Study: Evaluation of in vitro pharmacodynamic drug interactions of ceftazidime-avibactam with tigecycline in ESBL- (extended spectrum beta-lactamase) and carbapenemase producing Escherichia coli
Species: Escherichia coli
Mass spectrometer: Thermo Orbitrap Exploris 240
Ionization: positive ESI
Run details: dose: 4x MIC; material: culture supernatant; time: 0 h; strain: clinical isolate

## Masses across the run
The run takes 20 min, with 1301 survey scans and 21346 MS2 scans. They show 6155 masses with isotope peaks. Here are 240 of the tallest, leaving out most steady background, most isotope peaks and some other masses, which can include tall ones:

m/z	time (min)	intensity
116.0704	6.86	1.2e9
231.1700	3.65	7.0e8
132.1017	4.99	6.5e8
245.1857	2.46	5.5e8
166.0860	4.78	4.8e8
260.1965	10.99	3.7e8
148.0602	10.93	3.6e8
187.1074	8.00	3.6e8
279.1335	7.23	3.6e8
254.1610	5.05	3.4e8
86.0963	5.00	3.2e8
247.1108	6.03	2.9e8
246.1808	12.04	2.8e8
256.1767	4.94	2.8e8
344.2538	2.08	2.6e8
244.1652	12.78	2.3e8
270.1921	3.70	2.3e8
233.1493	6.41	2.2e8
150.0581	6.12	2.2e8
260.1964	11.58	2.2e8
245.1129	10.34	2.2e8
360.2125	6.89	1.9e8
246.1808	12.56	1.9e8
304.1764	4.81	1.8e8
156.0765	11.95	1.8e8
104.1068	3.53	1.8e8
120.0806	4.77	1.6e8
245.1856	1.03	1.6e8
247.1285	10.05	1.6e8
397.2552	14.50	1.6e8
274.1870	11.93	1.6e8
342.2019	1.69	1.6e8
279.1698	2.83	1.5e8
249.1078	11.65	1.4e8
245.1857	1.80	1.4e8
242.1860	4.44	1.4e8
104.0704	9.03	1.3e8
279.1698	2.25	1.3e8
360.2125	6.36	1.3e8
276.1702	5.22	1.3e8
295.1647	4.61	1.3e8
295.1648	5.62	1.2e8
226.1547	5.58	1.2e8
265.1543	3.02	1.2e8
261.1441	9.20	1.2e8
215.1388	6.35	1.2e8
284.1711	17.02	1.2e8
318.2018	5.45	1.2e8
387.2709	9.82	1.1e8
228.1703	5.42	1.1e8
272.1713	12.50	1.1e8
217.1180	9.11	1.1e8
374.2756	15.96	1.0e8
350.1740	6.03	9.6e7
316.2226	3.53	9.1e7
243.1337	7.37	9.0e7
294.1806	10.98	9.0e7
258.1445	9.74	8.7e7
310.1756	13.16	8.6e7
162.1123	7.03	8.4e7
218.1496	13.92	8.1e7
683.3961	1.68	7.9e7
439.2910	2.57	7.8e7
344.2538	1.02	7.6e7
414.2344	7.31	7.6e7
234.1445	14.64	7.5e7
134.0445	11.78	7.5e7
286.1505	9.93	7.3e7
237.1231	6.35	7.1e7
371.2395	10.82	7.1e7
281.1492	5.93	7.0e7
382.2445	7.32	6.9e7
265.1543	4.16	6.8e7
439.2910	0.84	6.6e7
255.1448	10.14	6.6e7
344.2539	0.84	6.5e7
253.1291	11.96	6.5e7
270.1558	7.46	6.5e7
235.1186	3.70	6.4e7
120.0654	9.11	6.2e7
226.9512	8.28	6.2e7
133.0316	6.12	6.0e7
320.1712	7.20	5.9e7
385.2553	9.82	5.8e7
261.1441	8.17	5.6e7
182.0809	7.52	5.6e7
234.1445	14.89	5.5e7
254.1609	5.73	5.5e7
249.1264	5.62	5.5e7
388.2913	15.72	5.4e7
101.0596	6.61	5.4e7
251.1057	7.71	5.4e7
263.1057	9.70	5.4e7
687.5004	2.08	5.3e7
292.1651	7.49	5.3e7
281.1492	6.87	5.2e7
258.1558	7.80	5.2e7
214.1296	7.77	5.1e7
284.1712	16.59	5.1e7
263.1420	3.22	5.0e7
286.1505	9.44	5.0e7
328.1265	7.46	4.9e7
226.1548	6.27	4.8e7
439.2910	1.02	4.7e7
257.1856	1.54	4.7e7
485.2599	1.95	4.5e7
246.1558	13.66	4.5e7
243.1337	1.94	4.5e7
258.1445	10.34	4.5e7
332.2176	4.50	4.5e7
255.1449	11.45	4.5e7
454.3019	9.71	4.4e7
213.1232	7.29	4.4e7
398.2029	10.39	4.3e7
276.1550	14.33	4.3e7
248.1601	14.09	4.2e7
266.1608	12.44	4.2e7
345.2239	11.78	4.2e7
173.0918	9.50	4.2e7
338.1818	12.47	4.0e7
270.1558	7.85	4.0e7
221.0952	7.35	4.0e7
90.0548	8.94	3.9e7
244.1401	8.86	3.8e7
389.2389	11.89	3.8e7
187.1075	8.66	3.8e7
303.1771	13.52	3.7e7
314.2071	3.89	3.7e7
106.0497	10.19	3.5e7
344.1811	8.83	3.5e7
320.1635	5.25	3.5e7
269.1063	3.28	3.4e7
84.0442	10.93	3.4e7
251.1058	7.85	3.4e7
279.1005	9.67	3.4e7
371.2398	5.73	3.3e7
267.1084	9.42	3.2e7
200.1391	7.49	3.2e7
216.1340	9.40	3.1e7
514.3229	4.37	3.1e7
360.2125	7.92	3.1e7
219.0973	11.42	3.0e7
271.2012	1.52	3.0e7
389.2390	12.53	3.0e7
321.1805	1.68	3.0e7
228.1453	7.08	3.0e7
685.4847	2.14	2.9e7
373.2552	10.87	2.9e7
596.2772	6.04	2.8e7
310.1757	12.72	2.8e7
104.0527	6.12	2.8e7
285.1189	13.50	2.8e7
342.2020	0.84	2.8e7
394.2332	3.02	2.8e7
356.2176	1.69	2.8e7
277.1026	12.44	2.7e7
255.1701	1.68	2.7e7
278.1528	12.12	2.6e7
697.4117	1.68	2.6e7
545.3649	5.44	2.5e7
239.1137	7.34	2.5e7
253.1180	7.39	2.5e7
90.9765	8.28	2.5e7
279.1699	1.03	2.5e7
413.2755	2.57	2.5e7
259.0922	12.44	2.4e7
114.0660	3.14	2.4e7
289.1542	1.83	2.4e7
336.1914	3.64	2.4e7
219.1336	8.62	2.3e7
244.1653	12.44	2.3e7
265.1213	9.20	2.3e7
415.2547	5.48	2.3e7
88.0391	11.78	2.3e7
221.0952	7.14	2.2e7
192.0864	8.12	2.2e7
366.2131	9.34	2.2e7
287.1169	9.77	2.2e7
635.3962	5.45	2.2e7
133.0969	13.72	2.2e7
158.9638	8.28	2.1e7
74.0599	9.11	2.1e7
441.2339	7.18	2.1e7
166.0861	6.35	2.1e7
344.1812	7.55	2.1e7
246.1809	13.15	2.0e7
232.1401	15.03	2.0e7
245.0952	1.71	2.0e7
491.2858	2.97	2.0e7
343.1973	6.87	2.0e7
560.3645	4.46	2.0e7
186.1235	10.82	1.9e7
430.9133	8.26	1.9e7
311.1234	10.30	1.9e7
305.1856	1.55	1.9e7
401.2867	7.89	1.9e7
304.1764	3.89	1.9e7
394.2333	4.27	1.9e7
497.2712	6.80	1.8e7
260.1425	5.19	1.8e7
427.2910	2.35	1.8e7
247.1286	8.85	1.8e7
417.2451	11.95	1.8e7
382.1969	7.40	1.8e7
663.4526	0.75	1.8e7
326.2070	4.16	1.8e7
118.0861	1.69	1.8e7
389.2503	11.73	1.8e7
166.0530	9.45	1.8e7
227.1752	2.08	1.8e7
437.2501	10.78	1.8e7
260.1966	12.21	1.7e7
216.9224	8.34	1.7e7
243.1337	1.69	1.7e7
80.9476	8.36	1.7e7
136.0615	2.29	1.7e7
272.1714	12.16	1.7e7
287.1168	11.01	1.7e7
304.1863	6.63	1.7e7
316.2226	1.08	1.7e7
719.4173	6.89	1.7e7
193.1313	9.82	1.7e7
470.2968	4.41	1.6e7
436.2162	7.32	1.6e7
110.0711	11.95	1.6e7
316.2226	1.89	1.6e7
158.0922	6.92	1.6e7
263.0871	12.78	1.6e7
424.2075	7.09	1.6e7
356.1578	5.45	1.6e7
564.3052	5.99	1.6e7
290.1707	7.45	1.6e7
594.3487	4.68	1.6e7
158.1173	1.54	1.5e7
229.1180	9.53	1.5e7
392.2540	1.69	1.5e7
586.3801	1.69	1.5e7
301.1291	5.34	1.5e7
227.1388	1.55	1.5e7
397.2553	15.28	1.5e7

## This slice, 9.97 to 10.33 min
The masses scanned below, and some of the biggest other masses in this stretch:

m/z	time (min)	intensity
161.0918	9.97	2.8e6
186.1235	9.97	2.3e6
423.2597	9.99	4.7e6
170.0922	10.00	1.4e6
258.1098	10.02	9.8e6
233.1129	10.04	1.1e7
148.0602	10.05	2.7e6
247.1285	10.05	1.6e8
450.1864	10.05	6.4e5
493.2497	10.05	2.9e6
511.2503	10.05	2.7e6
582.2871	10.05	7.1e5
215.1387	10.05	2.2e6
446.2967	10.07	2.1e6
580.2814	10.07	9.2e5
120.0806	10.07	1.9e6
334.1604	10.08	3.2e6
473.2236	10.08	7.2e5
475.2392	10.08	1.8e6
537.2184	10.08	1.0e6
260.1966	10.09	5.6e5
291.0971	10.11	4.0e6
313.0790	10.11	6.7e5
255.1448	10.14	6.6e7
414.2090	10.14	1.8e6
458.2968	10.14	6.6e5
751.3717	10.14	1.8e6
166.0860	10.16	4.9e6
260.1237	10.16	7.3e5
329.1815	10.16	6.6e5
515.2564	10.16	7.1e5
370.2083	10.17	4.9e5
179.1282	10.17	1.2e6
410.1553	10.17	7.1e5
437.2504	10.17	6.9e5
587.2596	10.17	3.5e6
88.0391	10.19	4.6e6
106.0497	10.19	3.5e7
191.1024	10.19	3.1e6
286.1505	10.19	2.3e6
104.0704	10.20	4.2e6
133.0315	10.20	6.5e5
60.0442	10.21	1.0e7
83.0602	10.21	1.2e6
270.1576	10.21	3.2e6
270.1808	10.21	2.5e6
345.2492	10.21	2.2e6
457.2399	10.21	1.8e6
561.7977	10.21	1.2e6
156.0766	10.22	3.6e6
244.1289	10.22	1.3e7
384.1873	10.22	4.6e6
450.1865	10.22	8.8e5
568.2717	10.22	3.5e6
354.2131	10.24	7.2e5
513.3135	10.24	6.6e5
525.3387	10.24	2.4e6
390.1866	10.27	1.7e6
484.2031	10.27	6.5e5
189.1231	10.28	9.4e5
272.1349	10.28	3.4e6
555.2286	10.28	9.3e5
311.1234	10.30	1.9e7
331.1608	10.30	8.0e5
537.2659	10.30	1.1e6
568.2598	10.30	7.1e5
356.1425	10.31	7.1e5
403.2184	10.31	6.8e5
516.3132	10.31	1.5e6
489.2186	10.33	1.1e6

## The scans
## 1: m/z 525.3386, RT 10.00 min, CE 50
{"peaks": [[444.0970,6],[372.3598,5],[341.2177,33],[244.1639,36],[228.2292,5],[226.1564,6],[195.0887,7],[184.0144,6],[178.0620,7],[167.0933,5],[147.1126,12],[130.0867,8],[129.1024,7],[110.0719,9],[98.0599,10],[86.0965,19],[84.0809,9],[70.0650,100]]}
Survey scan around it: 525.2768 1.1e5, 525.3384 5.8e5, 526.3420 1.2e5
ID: C25H45N6O6+; most likely C25H44N6O6 as [M+H]+. No structure assigned. Estimated probability 0.98.
Peak assignments:
- 341.2177: C16H29N4O4+
- 167.0933: C7H11N4O+
- 147.1126: C6H15N2O2+
- 130.0867: C6H12NO2+
- 129.1024: C6H13N2O+
- 110.0719: C5H8N3+
- 98.0599: C5H8NO+
- 86.0965: C5H12N+
- 84.0809: C5H10N+
- 70.0650: C4H8N+
Possible structures for C25H44N6O6 [M+H]+ (probability):
- CCC(C)C(NC(=O)C(C)N)C(=O)N1CCCC1C(=O)N1CCCC1C(=O)NC(CCCCN)C(=O)O (in silico): 15%
- CC(C)CC(NC(=O)C(C)N)C(=O)N1CCCC1C(=O)N1CCCC1C(=O)NC(CCCCN)C(=O)O (in silico): 9%
- not listed: 76%

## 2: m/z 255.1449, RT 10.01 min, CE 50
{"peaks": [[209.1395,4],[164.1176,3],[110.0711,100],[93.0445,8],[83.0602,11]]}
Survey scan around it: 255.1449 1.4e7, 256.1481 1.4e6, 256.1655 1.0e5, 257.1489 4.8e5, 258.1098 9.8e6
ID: Tentative: histidyl-dl-valine (C11H18N4O3, [M+H]+), CC(C)C(NC(=O)C(N)Cc1c[nH]cn1)C(=O)O, or a close isomer.
Peak assignments:
- 209.1395: C10H17N4O+ loss of CH2O2
- 164.1176: C9H14N3+ loss of C2H5NO3
- 110.0711: C5H8N3+
- 93.0445: C5H5N2+
- 83.0602: C4H7N2+

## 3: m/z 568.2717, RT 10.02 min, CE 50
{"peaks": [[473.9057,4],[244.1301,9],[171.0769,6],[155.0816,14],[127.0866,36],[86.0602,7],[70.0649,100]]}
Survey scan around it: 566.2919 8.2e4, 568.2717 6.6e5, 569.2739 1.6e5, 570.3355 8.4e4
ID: C24H38N7O9+; most likely C24H37N7O9 as [M+H]+. No structure assigned. Estimated probability 0.99.
Peak assignments:
- 244.1301: C11H14N7+
- 171.0769: C7H11N2O3+
- 155.0816: C7H11N2O2+
- 127.0866: C6H11N2O+
- 86.0602: C4H8NO+
- 70.0649: C4H8N+
Possible structures for C24H37N7O9 [M+H]+ (probability):
- CC(NC(=O)C1CCCN1C(=O)CNC(=O)C1CC(O)CN1C(=O)C1CCCN1C(=O)CN)C(=O)NCC(=O)O (in silico): 18%
- not listed: 82%

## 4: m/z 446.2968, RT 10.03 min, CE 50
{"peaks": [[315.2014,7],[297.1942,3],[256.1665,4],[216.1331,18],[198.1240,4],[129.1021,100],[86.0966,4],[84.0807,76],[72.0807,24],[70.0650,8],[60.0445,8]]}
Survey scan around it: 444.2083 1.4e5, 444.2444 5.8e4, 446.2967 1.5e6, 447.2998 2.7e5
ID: C20H40N5O6+; most likely C20H39N5O6 as [M+H]+. No structure assigned. Estimated probability 0.99.
Peak assignments:
- 315.2014: C14H27N4O4+
- 216.1331: C9H18N3O3+
- 198.1240: C9H16N3O2+
- 129.1021: C6H13N2O+
- 86.0966: C5H12N+
- 84.0807: C5H10N+
- 72.0807: C4H10N+
- 70.0650: C4H8N+
- 60.0445: C2H6NO+

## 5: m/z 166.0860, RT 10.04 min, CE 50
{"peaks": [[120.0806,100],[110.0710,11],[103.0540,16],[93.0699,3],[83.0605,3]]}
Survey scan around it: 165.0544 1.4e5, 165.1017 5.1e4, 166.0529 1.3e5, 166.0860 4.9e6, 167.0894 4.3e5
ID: C9H12NO2+; most likely C9H11NO2 as [M+H]+. No structure assigned. Estimated probability 1.00. Likely class: Carboxylic acids and derivatives.
Peak assignments:
- 120.0806: C8H10N+ loss of CH2O2
- 103.0540: C8H7+ loss of CH5NO2
Possible structures for C9H11NO2 [M+H]+ (probability):
- Phenylalanine, NC(Cc1ccccc1)C(=O)O: 37%
- not listed: 63%

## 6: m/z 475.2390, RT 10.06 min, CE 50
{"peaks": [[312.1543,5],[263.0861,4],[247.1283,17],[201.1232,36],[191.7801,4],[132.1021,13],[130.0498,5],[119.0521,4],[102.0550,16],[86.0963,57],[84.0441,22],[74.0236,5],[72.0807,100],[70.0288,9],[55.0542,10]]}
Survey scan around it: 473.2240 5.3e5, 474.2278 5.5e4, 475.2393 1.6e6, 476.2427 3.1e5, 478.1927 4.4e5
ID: C20H35N4O9+; most likely C20H34N4O9 as [M+H]+. No structure assigned. Estimated probability 1.00.
Peak assignments:
- 312.1543: C14H22N3O5+
- 247.1283: C10H19N2O5+
- 201.1232: C9H17N2O3+
- 132.1021: C6H14NO2+
- 130.0498: C5H8NO3+
- 102.0550: C4H8NO2+
- 86.0963: C5H12N+
- 84.0441: C4H6NO+
- 74.0236: C2H4NO2+
- 72.0807: C4H10N+
- 70.0288: C3H4NO+
- 55.0542: C4H7+

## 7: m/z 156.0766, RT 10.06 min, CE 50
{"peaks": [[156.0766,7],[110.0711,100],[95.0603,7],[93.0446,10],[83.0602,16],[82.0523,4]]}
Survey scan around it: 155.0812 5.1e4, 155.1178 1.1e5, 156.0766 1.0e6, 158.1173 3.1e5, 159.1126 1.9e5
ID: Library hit: histidine; C6H9N3O2; [M+H]+; NC(Cc1cnc[nH]1)C(=O)O.
Peak assignments:
- 156.0766: C6H10N3O2+ (precursor)
- 110.0711: C5H8N3+ histidine immonium
- 95.0603: C5H7N2+ loss of CH3NO2
- 93.0446: C5H5N2+ loss of CH5NO2
- 83.0602: C4H7N2+ from *Cc1cnc[nH]1

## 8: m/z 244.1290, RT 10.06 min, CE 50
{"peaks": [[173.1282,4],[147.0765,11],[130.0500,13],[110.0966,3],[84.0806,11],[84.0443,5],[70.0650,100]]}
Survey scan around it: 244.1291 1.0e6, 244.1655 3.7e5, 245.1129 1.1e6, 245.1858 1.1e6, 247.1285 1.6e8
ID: Composition C10H18N3O4+; not identified further. Estimated probability 1.00. Likely class: Carboxylic acids and derivatives.
Peak assignments:
- 147.0765: C5H11N2O3+ loss of C5H7NO
- 130.0500: C5H8NO3+
- 84.0806: C5H10N+
- 84.0443: C4H6NO+
- 70.0650: C4H8N+

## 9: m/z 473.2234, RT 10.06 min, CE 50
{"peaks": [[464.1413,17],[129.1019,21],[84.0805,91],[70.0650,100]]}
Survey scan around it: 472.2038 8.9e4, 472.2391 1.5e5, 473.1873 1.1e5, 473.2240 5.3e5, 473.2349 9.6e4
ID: C20H33N4O9+; most likely C20H32N4O9 as [M+H]+. No structure assigned. Estimated probability 0.79. Likely class: Polypeptides.
Peak assignments:
- 129.1019: C6H13N2O+
- 84.0805: C5H10N+
- 70.0650: C4H8N+

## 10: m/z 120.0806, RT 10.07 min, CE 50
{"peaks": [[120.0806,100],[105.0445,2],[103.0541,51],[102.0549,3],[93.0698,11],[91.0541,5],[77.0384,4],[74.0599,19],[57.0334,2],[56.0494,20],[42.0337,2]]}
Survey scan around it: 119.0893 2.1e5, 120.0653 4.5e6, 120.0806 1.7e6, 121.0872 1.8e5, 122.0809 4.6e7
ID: Composition C8H10N+; not identified further. Estimated probability 1.00.
Peak assignments:
- 120.0806: C8H10N+ (precursor)
- 103.0541: C8H7+ loss of NH3
- 93.0698: C7H9+ loss of HCN
- 91.0541: C7H7+ loss of CH3N
- 77.0384: C6H5+ loss of C2H5N
- 56.0494: C3H6N+ loss of C5H4
- 42.0337: C2H4N+ loss of C6H6

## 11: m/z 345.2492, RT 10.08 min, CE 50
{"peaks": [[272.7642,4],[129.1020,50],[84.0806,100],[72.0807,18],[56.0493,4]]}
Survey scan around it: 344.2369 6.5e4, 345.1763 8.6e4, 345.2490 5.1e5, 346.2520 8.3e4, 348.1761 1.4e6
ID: C16H33N4O4+; most likely C16H32N4O4 as [M+H]+. No structure assigned. Estimated probability 0.99.
Peak assignments:
- 129.1020: C6H13N2O+
- 84.0806: C5H10N+
- 72.0807: C4H10N+
- 56.0493: C3H6N+

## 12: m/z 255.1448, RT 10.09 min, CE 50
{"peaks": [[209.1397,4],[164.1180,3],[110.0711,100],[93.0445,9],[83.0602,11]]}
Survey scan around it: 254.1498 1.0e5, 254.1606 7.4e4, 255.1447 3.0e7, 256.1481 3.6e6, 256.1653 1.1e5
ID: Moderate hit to histidyl-dl-valine, c1[nH]cnc1CC(N)C(=O)NC(C(=O)O)C(C)C; C11H18N4O3 as [M+H]+. The formula is firmer than the structure.
Peak assignments:
- 209.1397: C10H17N4O+ loss of CH2O2
- 164.1180: C9H14N3+ loss of C2H5NO3
- 110.0711: C5H8N3+
- 93.0445: C5H5N2+
- 83.0602: C4H7N2+

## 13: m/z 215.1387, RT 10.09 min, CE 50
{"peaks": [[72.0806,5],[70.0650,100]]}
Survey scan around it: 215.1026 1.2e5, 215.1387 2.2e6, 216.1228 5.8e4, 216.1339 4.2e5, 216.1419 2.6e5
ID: Composition C10H19N2O3+; not identified further. Estimated probability 1.00. Likely class: Carboxylic acids and derivatives. May be an in-source fragment.
Peak assignments:
- 72.0806: C4H10N+
- 70.0650: C4H8N+

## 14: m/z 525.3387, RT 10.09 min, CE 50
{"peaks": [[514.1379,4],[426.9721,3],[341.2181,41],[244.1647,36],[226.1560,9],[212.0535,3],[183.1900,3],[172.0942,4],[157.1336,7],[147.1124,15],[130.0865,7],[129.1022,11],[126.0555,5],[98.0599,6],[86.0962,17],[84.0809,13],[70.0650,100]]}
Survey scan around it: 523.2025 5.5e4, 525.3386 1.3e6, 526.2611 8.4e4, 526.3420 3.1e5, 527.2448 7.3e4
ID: C25H45N6O6+; most likely C25H44N6O6 as [M+H]+. No structure assigned. Estimated probability 1.00.
Peak assignments:
- 341.2181: C16H29N4O4+
- 244.1647: C11H22N3O3+
- 157.1336: C8H17N2O+
- 147.1124: C6H15N2O2+
- 130.0865: C6H12NO2+
- 129.1022: C6H13N2O+
- 126.0555: C6H8NO2+
- 98.0599: C5H8NO+
- 86.0962: C5H12N+
- 84.0809: C5H10N+
- 70.0650: C4H8N+
Possible structures for C25H44N6O6 [M+H]+ (probability):
- CCC(C)C(NC(=O)C(C)N)C(=O)N1CCCC1C(=O)N1CCCC1C(=O)NC(CCCCN)C(=O)O (in silico): 15%
- CC(C)CC(NC(=O)C(C)N)C(=O)N1CCCC1C(=O)N1CCCC1C(=O)NC(CCCCN)C(=O)O (in silico): 9%
- not listed: 76%

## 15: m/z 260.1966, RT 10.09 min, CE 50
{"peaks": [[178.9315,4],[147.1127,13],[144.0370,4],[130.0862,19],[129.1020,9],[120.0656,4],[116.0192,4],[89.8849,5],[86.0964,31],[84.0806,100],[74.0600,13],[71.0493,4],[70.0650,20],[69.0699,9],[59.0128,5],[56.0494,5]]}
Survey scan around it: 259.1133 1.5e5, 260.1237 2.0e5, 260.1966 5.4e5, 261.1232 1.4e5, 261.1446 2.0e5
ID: C12H26N3O3+; most likely C12H25N3O3 as [M+H]+. No structure assigned. Estimated probability 0.96. Likely class: Carboxylic acids and derivatives.
Peak assignments:
- 147.1127: C6H15N2O2+
- 130.0862: C6H12NO2+
- 129.1020: C6H13N2O+
- 120.0656: C4H10NO3+
- 86.0964: C5H12N+
- 84.0806: C5H10N+
- 74.0600: C3H8NO+
- 71.0493: C4H7O+
- 70.0650: C4H8N+
- 69.0699: C5H9+
- 59.0128: C2H3O2+
- 56.0494: C3H6N+

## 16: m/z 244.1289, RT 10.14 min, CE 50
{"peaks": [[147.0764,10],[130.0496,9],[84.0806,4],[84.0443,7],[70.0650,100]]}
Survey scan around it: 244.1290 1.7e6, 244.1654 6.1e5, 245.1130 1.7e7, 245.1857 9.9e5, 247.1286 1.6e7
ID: [M+H]+ of C10H17N3O4; probably Pro-Gln, NC(=O)CCC(NC(=O)C1CCCN1)C(=O)O or a near isomer. Estimated probability 0.82. Likely class: Carboxylic acids and derivatives.
Peak assignments:
- 147.0764: C5H11N2O3+ loss of C5H7NO
- 130.0496: C5H8NO3+
- 84.0806: C5H10N+
- 84.0443: C4H6NO+
- 70.0650: C4H8N+

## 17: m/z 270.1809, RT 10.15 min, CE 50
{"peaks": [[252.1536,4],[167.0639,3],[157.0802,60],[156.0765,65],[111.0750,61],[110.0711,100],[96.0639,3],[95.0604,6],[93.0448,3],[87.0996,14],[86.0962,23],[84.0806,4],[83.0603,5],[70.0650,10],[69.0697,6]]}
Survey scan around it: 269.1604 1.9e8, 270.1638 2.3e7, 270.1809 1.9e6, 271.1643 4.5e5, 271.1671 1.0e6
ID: Composition C13H24N3O3+; not identified further. This scan alone may not settle the call. Estimated probability 0.92. The spectrum may be mixed.
Peak assignments:
- 156.0765: C6H10N3O2+
- 110.0711: C5H8N3+
- 95.0604: C5H7N2+
- 86.0962: C5H12N+
- 83.0603: C4H7N2+
- 70.0650: C4H8N+
- 69.0697: C5H9+

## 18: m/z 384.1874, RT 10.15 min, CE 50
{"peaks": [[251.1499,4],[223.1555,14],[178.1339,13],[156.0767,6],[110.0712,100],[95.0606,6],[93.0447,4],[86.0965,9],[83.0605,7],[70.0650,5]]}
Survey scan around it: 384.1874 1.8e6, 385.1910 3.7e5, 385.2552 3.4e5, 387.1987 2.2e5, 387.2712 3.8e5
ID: Tentatively CC(C)CC(NC(=O)C(N)Cc1cnc[nH]1)C(=O)NC(CC(=O)O)C(=O)O or a related isomer (C16H25N5O6, [M+H]+). Estimated probability 0.52.
Peak assignments:
- 223.1555: C11H19N4O+
- 178.1339: C10H16N3+
- 156.0767: C6H10N3O2+
- 110.0712: C5H8N3+
- 95.0606: C5H7N2+
- 86.0965: C5H12N+
- 83.0605: C4H7N2+
- 70.0650: C4H8N+
Possible structures for C16H25N5O6 [M+H]+ (probability):
- CC(C)CC(NC(=O)C(N)Cc1cnc[nH]1)C(=O)NC(CC(=O)O)C(=O)O: 11%
- CCC(C)C(NC(=O)C(N)Cc1cnc[nH]1)C(=O)NC(CC(=O)O)C(=O)O: 6%
- not listed: 83%

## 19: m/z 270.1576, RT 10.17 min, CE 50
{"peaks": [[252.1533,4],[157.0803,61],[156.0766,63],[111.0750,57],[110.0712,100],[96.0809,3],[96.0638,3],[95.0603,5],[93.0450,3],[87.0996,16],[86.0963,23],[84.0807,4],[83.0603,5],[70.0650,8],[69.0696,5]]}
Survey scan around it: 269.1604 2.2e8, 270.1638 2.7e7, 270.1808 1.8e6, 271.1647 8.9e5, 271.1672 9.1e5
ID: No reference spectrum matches. No confident formula. Small ions: 156.0766 C6H10N3O2+, 110.0712 C5H8N3+, 95.0603 C5H7N2+, 86.0963 C5H12N+, 83.0603 C4H7N2+, 70.0650 C4H8N+, 69.0696 C5H9+. Possible markers: 110.0712 (histidine immonium), 86.0963 (leucine or isoleucine immonium). The spectrum may be mixed.

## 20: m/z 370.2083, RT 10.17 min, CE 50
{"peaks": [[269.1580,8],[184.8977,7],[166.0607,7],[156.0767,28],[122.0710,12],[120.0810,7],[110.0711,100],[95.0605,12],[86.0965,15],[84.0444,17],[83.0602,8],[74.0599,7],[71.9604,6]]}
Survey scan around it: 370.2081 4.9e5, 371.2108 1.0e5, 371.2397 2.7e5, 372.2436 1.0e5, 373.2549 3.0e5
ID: Tentatively CC(C)CC(NC(=O)C(Cc1cnc[nH]1)NC(=O)C(N)C(C)O)C(=O)O or a related isomer (C16H27N5O5, [M+H]+). Estimated probability 0.52. Likely class: Polypeptides.
Peak assignments:
- 166.0607: C7H8N3O2+
- 156.0767: C6H10N3O2+
- 122.0710: C6H8N3+
- 120.0810: C8H10N+
- 110.0711: C5H8N3+
- 95.0605: C5H7N2+
- 86.0965: C5H12N+
- 84.0444: C4H6NO+
- 83.0602: C4H7N2+
- 74.0599: C3H8NO+

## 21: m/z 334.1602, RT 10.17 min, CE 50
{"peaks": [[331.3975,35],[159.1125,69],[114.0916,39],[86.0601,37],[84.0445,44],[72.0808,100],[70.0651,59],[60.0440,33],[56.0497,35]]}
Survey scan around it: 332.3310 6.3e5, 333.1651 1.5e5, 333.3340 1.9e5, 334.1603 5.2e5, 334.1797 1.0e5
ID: Tentatively Ser-Val-Glu, CC(C)C(NC(=O)C(N)CO)C(=O)NC(CCC(=O)O)C(=O)O or a related isomer (C13H23N3O7, [M+H]+). Estimated probability 0.53.
Peak assignments:
- 159.1125: C7H15N2O2+
- 114.0916: C6H12NO+
- 86.0601: C4H8NO+
- 84.0445: C4H6NO+
- 72.0808: C4H10N+
- 70.0651: C4H8N+
- 60.0440: C2H6NO+
- 56.0497: C3H6N+

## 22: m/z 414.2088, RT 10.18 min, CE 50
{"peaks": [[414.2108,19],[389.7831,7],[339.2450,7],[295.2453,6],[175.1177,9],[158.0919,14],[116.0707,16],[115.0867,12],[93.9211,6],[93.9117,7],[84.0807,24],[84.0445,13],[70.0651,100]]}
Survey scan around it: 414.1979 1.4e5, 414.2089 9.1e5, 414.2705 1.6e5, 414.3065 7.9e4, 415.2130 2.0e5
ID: Tentative composition C16H28N7O6+. Estimated probability 0.68.
Peak assignments:
- 414.2108: C16H28N7O6+ (precursor)
- 158.0919: C6H12N3O2+
- 116.0707: C5H10NO2+
- 115.0867: C5H11N2O+
- 84.0807: C5H10N+
- 84.0445: C4H6NO+
- 70.0651: C4H8N+
Possible structures for C16H27N7O6 [M+H]+ (probability):
- NC(=O)CCC(NC(=O)C1CCC(=O)N1)C(=O)NC(CCCN=C(N)N)C(=O)O: 41%
- not listed: 59%

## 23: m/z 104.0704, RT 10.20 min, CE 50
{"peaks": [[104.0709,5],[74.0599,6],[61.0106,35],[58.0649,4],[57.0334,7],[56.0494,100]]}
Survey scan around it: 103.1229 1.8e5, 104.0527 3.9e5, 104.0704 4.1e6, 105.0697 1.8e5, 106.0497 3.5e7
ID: C4H10NO2+; most likely C4H9NO2 as [M+H]+. No structure assigned. Estimated probability 0.86.
Peak assignments:
- 104.0709: C4H10NO2+ (precursor)
- 74.0599: C3H8NO+ loss of CH2O
- 57.0334: C3H5O+ loss of CH5NO
- 56.0494: C3H6N+ loss of CH4O2
Possible structures for C4H9NO2 [M+H]+ (probability):
- (3-aminooxetan-3-yl)methanol, NC1(CO)COC1: 11%
- not listed: 89%

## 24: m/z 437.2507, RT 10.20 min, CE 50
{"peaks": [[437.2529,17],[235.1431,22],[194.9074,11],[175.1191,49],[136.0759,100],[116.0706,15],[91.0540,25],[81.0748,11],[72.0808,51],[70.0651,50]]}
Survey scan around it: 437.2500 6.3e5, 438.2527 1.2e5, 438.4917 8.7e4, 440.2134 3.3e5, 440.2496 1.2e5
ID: Tentatively Tyr-Val-Arg, CC(C)C(NC(=O)C(N)Cc1ccc(O)cc1)C(=O)NC(CCCN=C(N)N)C(=O)O or a related isomer (C20H32N6O5, [M+H]+). Estimated probability 0.52. Likely class: Polypeptides.
Peak assignments:
- 437.2529: C20H33N6O5+ (precursor)
- 235.1431: C13H19N2O2+
- 175.1191: C6H15N4O2+
- 136.0759: C8H10NO+
- 116.0706: C5H10NO2+
- 91.0540: C7H7+
- 72.0808: C4H10N+
- 70.0651: C4H8N+
Possible structures for C20H32N6O5 [M+H]+ (probability):
- Tyr-Val-Arg, CC(C)C(NC(=O)C(N)Cc1ccc(O)cc1)C(=O)NC(CCCN=C(N)N)C(=O)O: 30%
- Val-Tyr-Arg, CC(C)C(N)C(=O)NC(Cc1ccc(O)cc1)C(=O)NC(CCCN=C(N)N)C(=O)O: 6%
- not listed: 64%

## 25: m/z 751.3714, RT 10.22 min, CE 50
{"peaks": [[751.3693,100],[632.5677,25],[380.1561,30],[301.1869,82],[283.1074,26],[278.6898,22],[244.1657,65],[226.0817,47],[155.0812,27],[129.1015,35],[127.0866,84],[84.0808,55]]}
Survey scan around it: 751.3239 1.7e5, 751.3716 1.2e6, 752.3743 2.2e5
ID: Tentative composition C32H51N10O11+. Estimated probability 0.73.
Peak assignments:
- 751.3693: C32H51N10O11+ (precursor)
- 380.1561: C16H22N5O6+
- 301.1869: C13H25N4O4+
- 283.1074: C16H15N2O3+
- 244.1657: C11H22N3O3+
- 226.0817: C9H12N3O4+
- 155.0812: C7H11N2O2+
- 129.1015: C6H13N2O+
- 127.0866: C6H11N2O+
- 84.0808: C5H10N+

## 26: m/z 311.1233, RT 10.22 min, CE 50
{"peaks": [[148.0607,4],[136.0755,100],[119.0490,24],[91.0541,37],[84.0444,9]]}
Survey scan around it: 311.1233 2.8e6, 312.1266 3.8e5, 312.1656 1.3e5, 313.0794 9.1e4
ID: [M+H]+ of C14H18N2O6; probably tyrosylglutamic acid, NC(Cc1ccc(O)cc1)C(=O)NC(CCC(=O)O)C(=O)O or a near isomer. Estimated probability 0.77.
Peak assignments:
- 136.0755: C8H10NO+
- 119.0490: C8H7O+
- 91.0541: C7H7+
- 84.0444: C4H6NO+

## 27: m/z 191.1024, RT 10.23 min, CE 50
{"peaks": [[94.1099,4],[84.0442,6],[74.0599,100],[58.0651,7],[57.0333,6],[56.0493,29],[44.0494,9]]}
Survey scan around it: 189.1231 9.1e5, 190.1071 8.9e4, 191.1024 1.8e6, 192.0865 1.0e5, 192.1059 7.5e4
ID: Tentatively H-thr-ala-oh, CC(NC(=O)C(N)C(C)O)C(=O)O or a related isomer (C7H14N2O4, [M+H]+). Estimated probability 0.65. Likely class: Carboxylic acids and derivatives.
Peak assignments:
- 84.0442: C4H6NO+
- 74.0599: C3H8NO+
- 58.0651: C3H8N+
- 57.0333: C3H5O+
- 56.0493: C3H6N+
- 44.0494: C2H6N+

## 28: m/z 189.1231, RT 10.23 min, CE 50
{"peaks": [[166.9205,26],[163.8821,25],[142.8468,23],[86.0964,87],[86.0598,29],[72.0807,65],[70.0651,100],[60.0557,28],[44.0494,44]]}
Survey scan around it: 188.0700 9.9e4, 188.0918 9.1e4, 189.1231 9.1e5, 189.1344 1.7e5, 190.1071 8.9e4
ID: C8H17N2O3+; most likely C8H16N2O3 as [M+H]+. No structure assigned. Estimated probability 0.87.
Peak assignments:
- 86.0964: C5H12N+
- 86.0598: C4H8NO+
- 72.0807: C4H10N+
- 70.0651: C4H8N+
- 44.0494: C2H6N+
Possible structures for C8H16N2O3 [M+H]+ (probability):
- Ala-Val, CC(N)C(=O)NC(C(=O)O)C(C)C: 7%
- isoleucylglycine, CCC(C)C(N)C(=O)NCC(=O)O: 5%
- CCCNC(C)C(=O)NCC(=O)O (in silico): 5%
- not listed: 83%

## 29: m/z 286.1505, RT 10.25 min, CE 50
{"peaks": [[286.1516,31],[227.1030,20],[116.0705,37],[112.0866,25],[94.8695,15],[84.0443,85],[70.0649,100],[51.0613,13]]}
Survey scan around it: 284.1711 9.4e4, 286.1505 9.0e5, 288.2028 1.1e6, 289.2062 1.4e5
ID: C11H20N5O4+; most likely C11H19N5O4 as [M+H]+. No structure assigned. Estimated probability 0.77.
Peak assignments:
- 286.1516: C11H20N5O4+ (precursor)
- 227.1030: C10H15N2O4+ loss of CH5N3
- 116.0705: C5H10NO2+
- 112.0866: C5H10N3+
- 84.0443: C4H6NO+
- 70.0649: C4H8N+

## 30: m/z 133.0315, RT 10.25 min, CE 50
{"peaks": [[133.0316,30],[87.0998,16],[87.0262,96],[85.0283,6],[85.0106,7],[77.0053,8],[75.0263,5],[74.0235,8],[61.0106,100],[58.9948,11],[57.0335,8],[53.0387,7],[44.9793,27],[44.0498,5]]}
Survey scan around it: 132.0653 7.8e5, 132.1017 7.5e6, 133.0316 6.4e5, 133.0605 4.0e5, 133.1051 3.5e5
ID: C5H9O2S+; most likely C5H8O2S as [M+H]+. No structure assigned. Estimated probability 0.73. The spectrum may be mixed.
Peak assignments:
- 133.0316: C5H9O2S+ (precursor)
- 87.0262: C4H7S+ loss of CH2O2
- 85.0283: C4H5O2+ loss of CH4S
- 85.0106: C4H5S+ loss of CH4O2
- 77.0053: C2H5OS+ loss of C3H4O
- 75.0263: C3H7S+ loss of C2H2O2
- 61.0106: C2H5S+ loss of C3H4O2
- 58.9948: C2H3S+ loss of C3H6O2
- 57.0335: C3H5O+ loss of C2H4OS
- 53.0387: C4H5+ loss of CH4O2S
- 44.9793: CHS+ loss of C4H8O2
Possible structures for C5H8O2S [M+H]+ (probability):
- 3-methylsulfanyloxolan-2-one, CSC1CCOC1=O: 19%
- not listed: 81%

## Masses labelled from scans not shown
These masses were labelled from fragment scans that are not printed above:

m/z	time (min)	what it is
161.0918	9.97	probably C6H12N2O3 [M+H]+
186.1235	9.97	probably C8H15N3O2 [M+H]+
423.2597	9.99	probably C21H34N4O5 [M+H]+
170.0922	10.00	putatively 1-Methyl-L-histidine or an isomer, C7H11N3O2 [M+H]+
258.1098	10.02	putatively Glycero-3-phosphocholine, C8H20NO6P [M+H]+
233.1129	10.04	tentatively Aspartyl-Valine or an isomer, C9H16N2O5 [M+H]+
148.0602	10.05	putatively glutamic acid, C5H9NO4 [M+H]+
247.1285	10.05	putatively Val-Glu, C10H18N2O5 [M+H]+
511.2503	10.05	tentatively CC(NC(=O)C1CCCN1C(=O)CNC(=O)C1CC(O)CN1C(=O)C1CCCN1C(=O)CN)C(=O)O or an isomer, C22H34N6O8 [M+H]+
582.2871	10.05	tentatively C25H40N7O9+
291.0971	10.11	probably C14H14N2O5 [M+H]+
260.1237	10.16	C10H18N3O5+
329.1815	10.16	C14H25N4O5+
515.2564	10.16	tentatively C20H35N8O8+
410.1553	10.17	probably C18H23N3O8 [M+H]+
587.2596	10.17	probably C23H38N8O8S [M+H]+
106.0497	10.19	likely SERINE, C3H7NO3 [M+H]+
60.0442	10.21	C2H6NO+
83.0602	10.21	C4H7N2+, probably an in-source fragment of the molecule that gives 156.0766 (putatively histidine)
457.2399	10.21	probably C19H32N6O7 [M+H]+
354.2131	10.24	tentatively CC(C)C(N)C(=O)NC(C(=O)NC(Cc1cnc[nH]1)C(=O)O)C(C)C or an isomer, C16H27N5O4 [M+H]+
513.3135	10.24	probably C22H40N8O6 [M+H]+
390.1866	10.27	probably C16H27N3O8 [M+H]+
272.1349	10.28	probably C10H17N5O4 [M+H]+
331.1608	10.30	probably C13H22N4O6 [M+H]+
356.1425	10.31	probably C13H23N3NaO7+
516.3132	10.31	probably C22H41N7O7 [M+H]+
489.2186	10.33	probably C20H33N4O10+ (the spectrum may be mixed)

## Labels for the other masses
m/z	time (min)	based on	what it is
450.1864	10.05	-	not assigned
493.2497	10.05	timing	probably [2M+H]+ of the molecule that gives 247.1285 (putatively Val-Glu)
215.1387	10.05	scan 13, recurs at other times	C10H19N2O3+ (perhaps background, or a peak's tail)
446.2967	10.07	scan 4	probably C20H39N5O6 [M+H]+
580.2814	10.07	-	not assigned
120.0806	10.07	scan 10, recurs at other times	C8H10N+ (perhaps background, or a peak's tail)
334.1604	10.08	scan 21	tentatively Ser-Val-Glu or an isomer, C13H23N3O7 [M+H]+
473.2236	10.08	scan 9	probably C20H32N4O9 [M+H]+
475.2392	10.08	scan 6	probably C20H34N4O9 [M+H]+
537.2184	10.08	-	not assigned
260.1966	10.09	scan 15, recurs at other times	probably C12H25N3O3 [M+H]+ (perhaps background, or a peak's tail)
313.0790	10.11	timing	probably [M+Na]+ of the molecule that gives 291.0971 (C14H14N2O5)
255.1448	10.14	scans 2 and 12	tentatively histidyl-dl-valine or an isomer, C11H18N4O3 [M+H]+
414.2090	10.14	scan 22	tentatively C16H28N7O6+
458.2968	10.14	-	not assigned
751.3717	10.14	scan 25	tentatively C32H51N10O11+
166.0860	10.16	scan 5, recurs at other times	probably C9H11NO2 [M+H]+ (perhaps background, or a peak's tail)
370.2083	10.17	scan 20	tentatively CC(C)CC(NC(=O)C(Cc1cnc[nH]1)NC(=O)C(N)C(C)O)C(=O)O or an isomer, C16H27N5O5 [M+H]+
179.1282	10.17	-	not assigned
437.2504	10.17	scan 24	tentatively Tyr-Val-Arg or an isomer, C20H32N6O5 [M+H]+
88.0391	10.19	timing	probably [M+H-H2O]+ of the molecule that gives 106.0497 (likely SERINE)
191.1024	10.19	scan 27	tentatively H-thr-ala-oh or an isomer, C7H14N2O4 [M+H]+
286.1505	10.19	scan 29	probably C11H19N5O4 [M+H]+
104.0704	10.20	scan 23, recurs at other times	probably C4H9NO2 [M+H]+ (perhaps background, or a peak's tail)
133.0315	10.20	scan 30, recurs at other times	probably C5H8O2S [M+H]+ (the spectrum may be mixed) (perhaps background, or a peak's tail)
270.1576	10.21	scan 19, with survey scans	probably an isotope peak of 269.1604
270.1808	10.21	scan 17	probably C13H24N3O3+ (the spectrum may be mixed)
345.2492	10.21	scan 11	probably C16H32N4O4 [M+H]+
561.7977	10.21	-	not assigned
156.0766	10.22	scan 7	putatively histidine, C6H9N3O2 [M+H]+
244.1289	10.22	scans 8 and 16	likely Pro-Gln or an isomer, C10H17N3O4 [M+H]+
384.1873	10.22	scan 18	tentatively CC(C)CC(NC(=O)C(N)Cc1cnc[nH]1)C(=O)NC(CC(=O)O)C(=O)O or an isomer, C16H25N5O6 [M+H]+
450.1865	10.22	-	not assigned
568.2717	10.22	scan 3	probably C24H37N7O9 [M+H]+
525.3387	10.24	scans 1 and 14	probably C25H44N6O6 [M+H]+
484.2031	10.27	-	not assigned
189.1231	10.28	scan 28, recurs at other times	probably C8H16N2O3 [M+H]+ (perhaps background, or a peak's tail)
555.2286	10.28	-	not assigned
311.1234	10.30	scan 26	likely tyrosylglutamic acid or an isomer, C14H18N2O6 [M+H]+
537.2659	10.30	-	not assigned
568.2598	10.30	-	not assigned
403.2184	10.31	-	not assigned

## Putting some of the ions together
- At 10.05 min, 2 masses probably come from one molecule, putatively Val-Glu (C10H18N2O5): 247.1285 [M+H]+ and 493.2497 [2M+H]+.
- At 10.11 min, 2 masses probably come from one molecule, C14H14N2O5: 291.0971 [M+H]+ and 313.0790 [M+Na]+.
- At 10.19 min, 2 masses probably come from one molecule, likely SERINE (C3H7NO3): 106.0497 [M+H]+ and 88.0391 [M+H-H2O]+.
- At 10.22 min, 2 masses probably come from one molecule, putatively histidine (C6H9N3O2): 156.0766 [M+H]+ and 83.0602 fragment.